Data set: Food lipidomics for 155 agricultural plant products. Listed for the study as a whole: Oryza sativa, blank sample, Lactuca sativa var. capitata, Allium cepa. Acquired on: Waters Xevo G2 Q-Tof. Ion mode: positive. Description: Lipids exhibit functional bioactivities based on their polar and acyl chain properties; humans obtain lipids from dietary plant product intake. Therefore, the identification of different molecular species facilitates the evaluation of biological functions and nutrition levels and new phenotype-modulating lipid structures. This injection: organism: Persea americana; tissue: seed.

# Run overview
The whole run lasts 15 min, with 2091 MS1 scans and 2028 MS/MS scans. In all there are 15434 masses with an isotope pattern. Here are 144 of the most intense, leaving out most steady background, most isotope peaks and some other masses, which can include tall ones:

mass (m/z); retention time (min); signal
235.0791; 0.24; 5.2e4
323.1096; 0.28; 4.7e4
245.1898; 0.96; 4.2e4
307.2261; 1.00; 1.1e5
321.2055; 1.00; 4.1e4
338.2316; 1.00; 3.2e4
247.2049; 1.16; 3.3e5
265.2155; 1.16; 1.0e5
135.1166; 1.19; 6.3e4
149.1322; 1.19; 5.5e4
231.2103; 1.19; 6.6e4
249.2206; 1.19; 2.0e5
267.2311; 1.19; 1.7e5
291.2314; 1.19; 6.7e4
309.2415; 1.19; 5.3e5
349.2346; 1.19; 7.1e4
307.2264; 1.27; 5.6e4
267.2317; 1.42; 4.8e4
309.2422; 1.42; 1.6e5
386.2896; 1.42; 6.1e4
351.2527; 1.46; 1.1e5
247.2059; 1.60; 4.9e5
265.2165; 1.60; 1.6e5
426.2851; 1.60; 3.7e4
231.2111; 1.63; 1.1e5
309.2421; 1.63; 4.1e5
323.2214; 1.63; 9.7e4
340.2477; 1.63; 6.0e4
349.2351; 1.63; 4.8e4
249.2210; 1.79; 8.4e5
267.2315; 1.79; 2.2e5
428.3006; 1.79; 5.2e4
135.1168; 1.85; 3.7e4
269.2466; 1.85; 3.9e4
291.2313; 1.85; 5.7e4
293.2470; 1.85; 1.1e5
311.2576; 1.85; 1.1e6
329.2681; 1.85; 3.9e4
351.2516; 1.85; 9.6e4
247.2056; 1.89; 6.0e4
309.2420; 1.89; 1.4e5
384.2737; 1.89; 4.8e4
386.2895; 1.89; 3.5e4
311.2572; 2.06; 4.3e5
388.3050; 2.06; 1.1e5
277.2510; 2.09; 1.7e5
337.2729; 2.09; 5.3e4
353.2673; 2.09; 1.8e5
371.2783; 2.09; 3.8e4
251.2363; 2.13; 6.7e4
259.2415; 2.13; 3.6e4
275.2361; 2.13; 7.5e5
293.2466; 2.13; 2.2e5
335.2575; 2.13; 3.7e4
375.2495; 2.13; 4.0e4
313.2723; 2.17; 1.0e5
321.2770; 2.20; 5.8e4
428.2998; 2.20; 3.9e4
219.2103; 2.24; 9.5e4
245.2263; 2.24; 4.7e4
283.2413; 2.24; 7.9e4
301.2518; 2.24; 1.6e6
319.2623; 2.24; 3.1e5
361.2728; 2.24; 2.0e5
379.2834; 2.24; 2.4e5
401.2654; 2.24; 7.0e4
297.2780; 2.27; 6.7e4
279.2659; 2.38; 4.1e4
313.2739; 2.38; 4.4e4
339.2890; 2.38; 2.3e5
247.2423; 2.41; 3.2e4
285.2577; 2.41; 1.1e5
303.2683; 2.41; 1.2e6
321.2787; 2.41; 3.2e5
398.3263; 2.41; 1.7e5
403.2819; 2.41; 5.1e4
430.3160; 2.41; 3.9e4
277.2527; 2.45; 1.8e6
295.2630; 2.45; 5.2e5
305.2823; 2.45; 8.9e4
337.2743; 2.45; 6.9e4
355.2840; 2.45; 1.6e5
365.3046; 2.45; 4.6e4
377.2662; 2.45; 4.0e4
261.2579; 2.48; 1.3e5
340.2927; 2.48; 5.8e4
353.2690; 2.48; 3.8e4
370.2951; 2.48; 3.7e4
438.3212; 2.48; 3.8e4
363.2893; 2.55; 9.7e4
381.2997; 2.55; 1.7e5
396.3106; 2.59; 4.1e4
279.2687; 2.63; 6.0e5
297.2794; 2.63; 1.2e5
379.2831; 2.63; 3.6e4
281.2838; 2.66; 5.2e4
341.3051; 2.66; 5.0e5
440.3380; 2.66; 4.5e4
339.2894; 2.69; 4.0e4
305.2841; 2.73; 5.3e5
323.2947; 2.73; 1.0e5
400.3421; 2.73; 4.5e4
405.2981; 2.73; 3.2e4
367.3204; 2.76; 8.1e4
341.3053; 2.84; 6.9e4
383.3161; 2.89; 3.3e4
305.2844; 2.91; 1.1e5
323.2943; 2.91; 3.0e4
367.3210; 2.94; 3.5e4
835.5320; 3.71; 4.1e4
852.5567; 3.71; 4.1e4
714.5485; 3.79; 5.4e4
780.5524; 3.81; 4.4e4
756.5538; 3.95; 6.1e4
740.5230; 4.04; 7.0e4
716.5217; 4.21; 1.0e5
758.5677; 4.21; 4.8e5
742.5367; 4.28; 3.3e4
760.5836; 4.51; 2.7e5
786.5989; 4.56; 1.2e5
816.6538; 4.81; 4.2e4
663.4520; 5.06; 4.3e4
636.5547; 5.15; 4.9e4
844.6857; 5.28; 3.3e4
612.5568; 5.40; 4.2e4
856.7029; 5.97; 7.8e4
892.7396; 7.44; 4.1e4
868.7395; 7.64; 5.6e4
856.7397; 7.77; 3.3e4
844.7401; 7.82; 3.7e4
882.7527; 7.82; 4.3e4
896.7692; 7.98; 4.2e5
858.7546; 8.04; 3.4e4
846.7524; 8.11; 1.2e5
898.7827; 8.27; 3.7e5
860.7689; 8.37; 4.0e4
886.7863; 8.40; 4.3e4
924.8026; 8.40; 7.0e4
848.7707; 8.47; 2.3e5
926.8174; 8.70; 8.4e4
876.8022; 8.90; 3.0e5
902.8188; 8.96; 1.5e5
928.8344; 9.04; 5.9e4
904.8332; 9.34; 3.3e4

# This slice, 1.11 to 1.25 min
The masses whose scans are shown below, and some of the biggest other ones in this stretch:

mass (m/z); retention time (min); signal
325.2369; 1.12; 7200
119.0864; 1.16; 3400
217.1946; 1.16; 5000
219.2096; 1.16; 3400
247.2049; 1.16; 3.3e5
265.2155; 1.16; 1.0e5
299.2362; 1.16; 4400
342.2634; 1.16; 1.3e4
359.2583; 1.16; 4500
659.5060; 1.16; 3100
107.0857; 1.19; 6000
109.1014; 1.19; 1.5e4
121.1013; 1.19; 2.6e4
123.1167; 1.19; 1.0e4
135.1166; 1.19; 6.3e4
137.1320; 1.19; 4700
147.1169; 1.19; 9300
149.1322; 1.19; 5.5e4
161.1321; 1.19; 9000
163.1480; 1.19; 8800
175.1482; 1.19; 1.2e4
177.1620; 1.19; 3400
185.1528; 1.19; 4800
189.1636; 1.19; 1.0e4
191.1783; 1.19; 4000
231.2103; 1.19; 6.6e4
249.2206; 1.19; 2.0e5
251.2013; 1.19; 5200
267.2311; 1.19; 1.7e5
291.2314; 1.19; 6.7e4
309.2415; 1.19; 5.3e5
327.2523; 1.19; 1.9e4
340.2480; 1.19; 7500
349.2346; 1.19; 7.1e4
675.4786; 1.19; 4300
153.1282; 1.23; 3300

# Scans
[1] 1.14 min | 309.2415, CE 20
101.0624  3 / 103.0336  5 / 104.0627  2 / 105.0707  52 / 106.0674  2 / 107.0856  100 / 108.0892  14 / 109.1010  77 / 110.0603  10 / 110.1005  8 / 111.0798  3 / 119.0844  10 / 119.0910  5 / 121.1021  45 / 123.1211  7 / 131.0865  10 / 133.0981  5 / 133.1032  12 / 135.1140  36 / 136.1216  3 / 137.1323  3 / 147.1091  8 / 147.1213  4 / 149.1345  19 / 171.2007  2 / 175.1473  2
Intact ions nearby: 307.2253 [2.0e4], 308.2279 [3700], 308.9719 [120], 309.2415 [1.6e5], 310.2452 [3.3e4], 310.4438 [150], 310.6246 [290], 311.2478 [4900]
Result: Best ion formula, uncertain: C19H33O3+. Another ion of the same compound would help confirm this.
Assigned peaks:
- 131.0865 = C10H11+
- 119.0844 = C9H11+
- 109.1010 = C8H13+
- 107.0856 = C8H11+
- 105.0707 = C8H9+

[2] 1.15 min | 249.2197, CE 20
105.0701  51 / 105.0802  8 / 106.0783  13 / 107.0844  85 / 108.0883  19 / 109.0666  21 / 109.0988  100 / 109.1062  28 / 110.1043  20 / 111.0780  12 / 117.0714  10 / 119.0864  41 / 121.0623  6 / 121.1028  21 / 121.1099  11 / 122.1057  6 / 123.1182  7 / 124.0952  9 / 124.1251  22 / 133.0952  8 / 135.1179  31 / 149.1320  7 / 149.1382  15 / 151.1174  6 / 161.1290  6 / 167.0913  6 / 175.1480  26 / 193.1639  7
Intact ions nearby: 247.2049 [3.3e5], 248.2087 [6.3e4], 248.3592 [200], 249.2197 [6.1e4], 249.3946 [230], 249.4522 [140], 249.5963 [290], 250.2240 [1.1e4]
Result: The ion is C17H29O+. This scan alone may not settle the call.
Assigned peaks:
- 175.1480 = C13H19+ (loss of C4H10O)
- 149.1320 = C11H17+
- 119.0864 = C9H11+
- 107.0844 = C8H11+
- 106.0783 = C8H10+•
- 105.0701 = C8H9+

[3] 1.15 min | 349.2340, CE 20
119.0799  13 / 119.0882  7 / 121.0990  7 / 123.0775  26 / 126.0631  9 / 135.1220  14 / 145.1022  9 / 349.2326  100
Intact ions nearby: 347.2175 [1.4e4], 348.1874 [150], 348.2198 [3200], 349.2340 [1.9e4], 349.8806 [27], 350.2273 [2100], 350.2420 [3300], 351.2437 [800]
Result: Best ion formula, uncertain: C19H34NaO4+.

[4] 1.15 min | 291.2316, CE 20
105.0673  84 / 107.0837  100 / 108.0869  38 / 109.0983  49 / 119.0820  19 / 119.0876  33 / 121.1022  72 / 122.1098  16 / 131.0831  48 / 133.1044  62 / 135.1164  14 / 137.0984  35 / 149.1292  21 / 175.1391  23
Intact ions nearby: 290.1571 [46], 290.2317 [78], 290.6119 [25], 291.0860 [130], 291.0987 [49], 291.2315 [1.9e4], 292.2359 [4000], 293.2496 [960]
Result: Best ion formula, uncertain: C19H31O2+. This scan alone may not settle the call. Much of the strong signal is not assigned to this ion.

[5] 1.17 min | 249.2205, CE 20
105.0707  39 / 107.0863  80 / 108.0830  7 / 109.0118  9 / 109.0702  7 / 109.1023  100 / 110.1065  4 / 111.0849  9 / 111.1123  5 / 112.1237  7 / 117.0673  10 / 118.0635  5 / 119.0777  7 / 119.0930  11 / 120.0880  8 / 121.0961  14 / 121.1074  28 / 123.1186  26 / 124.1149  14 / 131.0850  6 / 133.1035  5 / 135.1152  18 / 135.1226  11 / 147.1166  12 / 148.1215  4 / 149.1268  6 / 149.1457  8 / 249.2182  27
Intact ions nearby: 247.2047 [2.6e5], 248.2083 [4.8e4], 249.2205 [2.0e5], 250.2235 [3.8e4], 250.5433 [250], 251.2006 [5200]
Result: The ion is C17H29O+.
Assigned peaks:
- 147.1166 = C11H15+
- 131.0850 = C10H11+
- 109.1023 = C8H13+
- 107.0863 = C8H11+
- 105.0707 = C8H9+
Structure candidates for C17H28O [M+H]+, most likely first:
- CC1CC2CCC1(CC1CCCCC1=O)C2(C)C 0.07
- CC1CC(C2CC3CCC2(C)C3(C)C)CCC1=O 0.07
- 5-(2-hydroxyethyl)isolongifol-5-ene, CC1(C)C2=C(CCO)CCC(C)(C)C23CCC1C3 0.04
- CC1CC(C2CC3CC2C(C)C3(C)C)CCC1=O 0.04
- other 0.78

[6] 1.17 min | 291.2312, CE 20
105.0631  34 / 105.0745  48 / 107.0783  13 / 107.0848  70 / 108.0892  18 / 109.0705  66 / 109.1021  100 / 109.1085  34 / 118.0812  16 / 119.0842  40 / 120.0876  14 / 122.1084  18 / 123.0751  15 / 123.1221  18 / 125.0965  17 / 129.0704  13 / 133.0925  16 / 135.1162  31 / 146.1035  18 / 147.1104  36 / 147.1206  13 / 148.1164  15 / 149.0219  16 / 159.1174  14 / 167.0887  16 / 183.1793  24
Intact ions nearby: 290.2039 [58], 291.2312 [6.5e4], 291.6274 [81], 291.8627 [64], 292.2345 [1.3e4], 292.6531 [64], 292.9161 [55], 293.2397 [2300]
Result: Best ion formula, uncertain: C19H31O2+. Much of the strong signal is not assigned to this ion.

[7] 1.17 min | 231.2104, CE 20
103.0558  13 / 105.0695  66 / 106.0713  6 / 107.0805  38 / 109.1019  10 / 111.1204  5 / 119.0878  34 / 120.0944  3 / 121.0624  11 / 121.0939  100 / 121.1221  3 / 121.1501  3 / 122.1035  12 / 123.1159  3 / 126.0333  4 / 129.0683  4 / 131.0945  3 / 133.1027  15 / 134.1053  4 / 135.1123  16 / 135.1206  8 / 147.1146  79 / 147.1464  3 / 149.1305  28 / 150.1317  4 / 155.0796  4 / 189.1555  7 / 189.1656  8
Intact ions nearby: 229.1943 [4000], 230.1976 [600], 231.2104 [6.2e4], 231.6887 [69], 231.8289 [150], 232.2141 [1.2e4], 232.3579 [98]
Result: Best ion formula, uncertain: C17H27+. Much of the strong signal is not assigned to this ion.

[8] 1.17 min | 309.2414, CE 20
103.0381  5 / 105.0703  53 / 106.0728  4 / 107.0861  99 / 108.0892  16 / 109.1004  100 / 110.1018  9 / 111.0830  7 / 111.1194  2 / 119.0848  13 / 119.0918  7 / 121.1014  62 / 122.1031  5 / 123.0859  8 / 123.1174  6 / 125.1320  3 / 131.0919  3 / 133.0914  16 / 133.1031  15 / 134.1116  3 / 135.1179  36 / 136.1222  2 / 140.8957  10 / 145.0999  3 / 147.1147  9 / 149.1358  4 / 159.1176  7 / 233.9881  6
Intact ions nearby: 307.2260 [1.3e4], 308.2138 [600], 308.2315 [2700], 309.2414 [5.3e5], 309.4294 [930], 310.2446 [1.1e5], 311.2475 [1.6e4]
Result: Best ion formula, uncertain: C19H33O3+. Another ion of the same compound would help confirm this.
Assigned peaks:
- 159.1176 = C12H15+
- 123.1174 = C9H15+
- 119.0848 = C9H11+
- 109.1004 = C8H13+
- 107.0861 = C8H11+
- 105.0703 = C8H9+
- 103.0381 = C4H7O3+

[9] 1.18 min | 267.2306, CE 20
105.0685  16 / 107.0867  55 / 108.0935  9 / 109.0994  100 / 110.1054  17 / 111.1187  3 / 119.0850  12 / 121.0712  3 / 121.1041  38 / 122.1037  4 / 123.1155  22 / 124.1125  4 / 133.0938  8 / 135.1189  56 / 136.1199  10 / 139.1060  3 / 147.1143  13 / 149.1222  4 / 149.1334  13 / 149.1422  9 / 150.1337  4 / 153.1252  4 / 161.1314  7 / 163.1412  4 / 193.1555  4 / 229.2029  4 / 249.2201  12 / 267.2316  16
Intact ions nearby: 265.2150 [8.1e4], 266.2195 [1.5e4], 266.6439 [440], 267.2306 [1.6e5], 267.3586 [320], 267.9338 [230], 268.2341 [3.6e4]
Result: Best ion formula, uncertain: C17H31O2+. Another ion of the same compound would help confirm this. Much of the strong signal is not assigned to this ion.

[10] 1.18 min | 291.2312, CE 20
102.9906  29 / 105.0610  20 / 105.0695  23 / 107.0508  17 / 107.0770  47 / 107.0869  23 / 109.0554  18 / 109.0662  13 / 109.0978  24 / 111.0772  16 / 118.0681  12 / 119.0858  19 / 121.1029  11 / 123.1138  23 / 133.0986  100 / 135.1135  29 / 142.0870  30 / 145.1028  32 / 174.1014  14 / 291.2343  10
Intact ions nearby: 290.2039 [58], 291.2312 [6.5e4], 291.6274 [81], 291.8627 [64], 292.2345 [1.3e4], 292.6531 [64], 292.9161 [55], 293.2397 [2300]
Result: Best ion formula, uncertain: C19H31O2+. Much of the strong signal is not assigned to this ion.

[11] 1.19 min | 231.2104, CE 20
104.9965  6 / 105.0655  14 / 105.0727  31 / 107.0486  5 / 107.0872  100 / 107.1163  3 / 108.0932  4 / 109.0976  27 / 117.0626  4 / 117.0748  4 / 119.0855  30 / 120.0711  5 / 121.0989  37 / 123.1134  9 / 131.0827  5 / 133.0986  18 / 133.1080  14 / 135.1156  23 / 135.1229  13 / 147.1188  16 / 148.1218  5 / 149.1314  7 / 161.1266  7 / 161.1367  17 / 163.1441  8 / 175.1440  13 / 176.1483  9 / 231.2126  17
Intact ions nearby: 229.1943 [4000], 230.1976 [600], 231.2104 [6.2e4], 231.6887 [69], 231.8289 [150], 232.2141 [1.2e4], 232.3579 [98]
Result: The ion is C17H27+. Another ion of the same compound would help confirm this. Much of the strong signal is not assigned to this ion.

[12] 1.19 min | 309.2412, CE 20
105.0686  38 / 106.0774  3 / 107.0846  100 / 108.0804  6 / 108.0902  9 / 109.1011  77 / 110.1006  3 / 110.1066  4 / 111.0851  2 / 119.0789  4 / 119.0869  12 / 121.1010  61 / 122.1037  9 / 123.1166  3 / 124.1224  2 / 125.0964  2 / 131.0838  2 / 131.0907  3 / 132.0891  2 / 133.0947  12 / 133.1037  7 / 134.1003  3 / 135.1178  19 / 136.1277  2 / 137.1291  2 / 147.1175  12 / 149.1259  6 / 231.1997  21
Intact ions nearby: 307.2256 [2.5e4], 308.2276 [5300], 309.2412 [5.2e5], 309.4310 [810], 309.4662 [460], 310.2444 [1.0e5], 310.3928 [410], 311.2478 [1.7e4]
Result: Best ion formula, uncertain: C19H33O3+. Another ion of the same compound would help confirm this.
Assigned peaks:
- 147.1175 = C11H15+
- 109.1011 = C8H13+
- 107.0846 = C8H11+

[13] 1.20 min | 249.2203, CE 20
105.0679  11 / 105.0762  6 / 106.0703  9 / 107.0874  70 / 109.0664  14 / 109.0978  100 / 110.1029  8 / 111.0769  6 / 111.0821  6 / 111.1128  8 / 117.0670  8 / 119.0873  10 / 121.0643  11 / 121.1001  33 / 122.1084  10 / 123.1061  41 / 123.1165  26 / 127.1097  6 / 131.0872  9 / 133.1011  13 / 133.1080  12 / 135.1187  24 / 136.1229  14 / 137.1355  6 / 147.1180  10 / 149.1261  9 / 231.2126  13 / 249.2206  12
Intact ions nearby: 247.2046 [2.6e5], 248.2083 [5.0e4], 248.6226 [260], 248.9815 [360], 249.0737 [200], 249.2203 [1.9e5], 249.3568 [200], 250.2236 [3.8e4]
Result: Elutes with scan 9, whose fragments include this mass, so it may be a piece formed before the scan. Without that clue: Best ion formula, uncertain: C17H29O+. Much of the strong signal is not assigned to this ion.

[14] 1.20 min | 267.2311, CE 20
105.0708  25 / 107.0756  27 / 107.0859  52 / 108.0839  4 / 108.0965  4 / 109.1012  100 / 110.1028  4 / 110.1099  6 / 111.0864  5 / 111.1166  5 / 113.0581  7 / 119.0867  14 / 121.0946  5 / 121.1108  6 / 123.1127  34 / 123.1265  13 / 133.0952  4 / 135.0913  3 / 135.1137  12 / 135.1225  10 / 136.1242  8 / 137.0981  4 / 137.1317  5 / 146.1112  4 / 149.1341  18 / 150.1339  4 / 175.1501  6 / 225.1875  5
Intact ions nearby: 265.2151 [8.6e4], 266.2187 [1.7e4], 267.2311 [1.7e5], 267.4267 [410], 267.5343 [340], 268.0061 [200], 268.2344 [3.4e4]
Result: Best ion formula, uncertain: C17H31O2+.
Assigned peaks:
- 137.1317 = C10H17+
- 111.1166 = C8H15+
- 109.1012 = C8H13+
- 107.0859 = C8H11+
- 105.0708 = C8H9+
Structure candidates for C17H30O2 [M+H]+, most likely first:
- Hydroprene, CCOC(=O)C=C(C)C=CCC(C)CCCC(C)C 0.34
- other 0.66

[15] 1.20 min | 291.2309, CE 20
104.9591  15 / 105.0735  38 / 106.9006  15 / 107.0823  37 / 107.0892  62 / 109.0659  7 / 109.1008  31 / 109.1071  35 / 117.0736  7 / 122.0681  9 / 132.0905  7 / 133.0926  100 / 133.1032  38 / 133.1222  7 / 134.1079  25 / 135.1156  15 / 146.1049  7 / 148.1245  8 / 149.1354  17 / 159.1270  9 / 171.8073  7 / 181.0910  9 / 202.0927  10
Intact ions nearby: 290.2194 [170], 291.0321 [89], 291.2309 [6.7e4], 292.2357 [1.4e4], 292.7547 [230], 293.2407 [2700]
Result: The ion is C19H31O2+. This scan alone may not settle the call. Much of the strong signal is not assigned to this ion.

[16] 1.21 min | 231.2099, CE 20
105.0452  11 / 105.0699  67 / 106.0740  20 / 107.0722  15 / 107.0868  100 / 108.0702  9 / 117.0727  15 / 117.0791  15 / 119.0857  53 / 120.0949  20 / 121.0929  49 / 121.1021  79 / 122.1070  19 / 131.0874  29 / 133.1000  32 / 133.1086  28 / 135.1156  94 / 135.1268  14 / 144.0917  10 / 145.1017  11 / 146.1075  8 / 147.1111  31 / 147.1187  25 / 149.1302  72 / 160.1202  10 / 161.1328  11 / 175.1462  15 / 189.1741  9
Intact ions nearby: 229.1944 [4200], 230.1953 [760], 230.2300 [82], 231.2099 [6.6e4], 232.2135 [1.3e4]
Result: Best ion formula, uncertain: C17H27+. Another ion of the same compound would help confirm this.

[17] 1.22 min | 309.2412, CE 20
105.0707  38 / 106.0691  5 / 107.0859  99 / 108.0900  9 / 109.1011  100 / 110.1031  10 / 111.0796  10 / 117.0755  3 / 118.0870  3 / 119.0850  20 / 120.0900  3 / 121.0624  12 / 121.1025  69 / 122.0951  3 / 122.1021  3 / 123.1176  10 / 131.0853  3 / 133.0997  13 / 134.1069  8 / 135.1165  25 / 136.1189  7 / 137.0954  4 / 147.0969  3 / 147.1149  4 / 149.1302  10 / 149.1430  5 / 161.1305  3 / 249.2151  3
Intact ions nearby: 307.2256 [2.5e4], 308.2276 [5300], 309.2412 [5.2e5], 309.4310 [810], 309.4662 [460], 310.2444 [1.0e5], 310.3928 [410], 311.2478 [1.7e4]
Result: Best ion formula, uncertain: C19H33O3+. Another ion of the same compound would help confirm this.
Assigned peaks:
- 123.1176 = C9H15+
- 119.0850 = C9H11+
- 111.0796 = C7H11O+
- 109.1011 = C8H13+
- 107.0859 = C8H11+
- 105.0707 = C8H9+

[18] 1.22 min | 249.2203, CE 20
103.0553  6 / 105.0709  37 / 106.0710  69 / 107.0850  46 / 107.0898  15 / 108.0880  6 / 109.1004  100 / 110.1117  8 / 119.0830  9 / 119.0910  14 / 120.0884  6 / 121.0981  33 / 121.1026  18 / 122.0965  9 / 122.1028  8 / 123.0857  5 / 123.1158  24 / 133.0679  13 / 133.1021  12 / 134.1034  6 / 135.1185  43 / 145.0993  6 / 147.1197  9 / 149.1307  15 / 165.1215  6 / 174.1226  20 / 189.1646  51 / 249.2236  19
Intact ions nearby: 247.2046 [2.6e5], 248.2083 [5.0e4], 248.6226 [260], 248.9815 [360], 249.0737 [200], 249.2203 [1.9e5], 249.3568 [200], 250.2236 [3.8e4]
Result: Elutes with scan 9, whose fragments include this mass, so it may be a piece formed before the scan. Without that clue: Best ion formula, uncertain: C17H29O+.
Assigned peaks:
- 249.2236 = C17H29O+ (precursor)
- 189.1646 = C14H21+ (loss of C3H8O)
- 133.1021 = C10H13+
- 123.1158 = C9H15+
- 109.1004 = C8H13+
- 107.0850 = C8H11+
- 105.0709 = C8H9+
- 103.0553 = C8H7+
Structure candidates for C17H28O [M+H]+, most likely first:
- CC1CC(C2CC3CCC2(C)C3(C)C)CCC1=O 0.08
- C=CCCC(C)(O)C=CC1C(C)=CCCC1(C)C 0.05
- 5-(2-hydroxyethyl)isolongifol-5-ene, CC1(C)C2=C(CCO)CCC(C)(C)C23CCC1C3 0.05
- other 0.82

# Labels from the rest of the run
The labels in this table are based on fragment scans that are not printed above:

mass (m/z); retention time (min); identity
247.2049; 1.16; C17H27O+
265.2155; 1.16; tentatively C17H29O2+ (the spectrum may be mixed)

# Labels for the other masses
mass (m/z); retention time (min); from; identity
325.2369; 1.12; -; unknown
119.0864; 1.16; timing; probably an in-source fragment of the molecule that gives 267.2311 (tentatively C17H31O2+)
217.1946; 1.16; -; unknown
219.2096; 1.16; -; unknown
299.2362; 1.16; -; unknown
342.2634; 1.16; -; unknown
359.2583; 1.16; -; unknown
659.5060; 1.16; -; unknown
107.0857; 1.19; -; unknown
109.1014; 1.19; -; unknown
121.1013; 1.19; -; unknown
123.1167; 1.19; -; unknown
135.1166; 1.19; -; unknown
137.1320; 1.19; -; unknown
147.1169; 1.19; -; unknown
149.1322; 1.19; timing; probably an in-source fragment of the molecule that gives 267.2311 (tentatively C17H31O2+)
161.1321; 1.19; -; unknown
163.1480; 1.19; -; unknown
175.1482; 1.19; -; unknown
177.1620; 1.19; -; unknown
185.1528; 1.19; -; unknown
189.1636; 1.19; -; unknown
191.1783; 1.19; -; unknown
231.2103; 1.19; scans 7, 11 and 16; tentatively C17H27+ (the spectrum may be mixed)
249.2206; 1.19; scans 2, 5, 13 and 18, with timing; C17H29O+, probably an in-source fragment of the molecule that gives 267.2311 (tentatively C17H31O2+)
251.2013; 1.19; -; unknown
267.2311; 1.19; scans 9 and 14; tentatively C17H31O2+ (the spectrum may be mixed)
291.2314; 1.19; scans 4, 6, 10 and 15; tentatively C19H31O2+ (the spectrum may be mixed)
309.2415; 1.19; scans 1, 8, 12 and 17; tentatively C19H33O3+
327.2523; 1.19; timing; probably [M+H]+ of the molecule that gives 349.2346 (tentatively C19H34O4)
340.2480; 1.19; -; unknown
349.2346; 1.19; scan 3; tentatively C19H34NaO4+, which with 327.2523 and 675.4786 fits [M+Na]+ of C19H34O4
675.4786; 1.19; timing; probably [2M+Na]+ of the molecule that gives 349.2346 (tentatively C19H34O4)
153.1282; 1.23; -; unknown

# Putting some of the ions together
- At 1.19 min, 3 masses probably come from one molecule, C19H34O4: 349.2346 [M+Na]+, 327.2523 [M+H]+ and 675.4786 [2M+Na]+.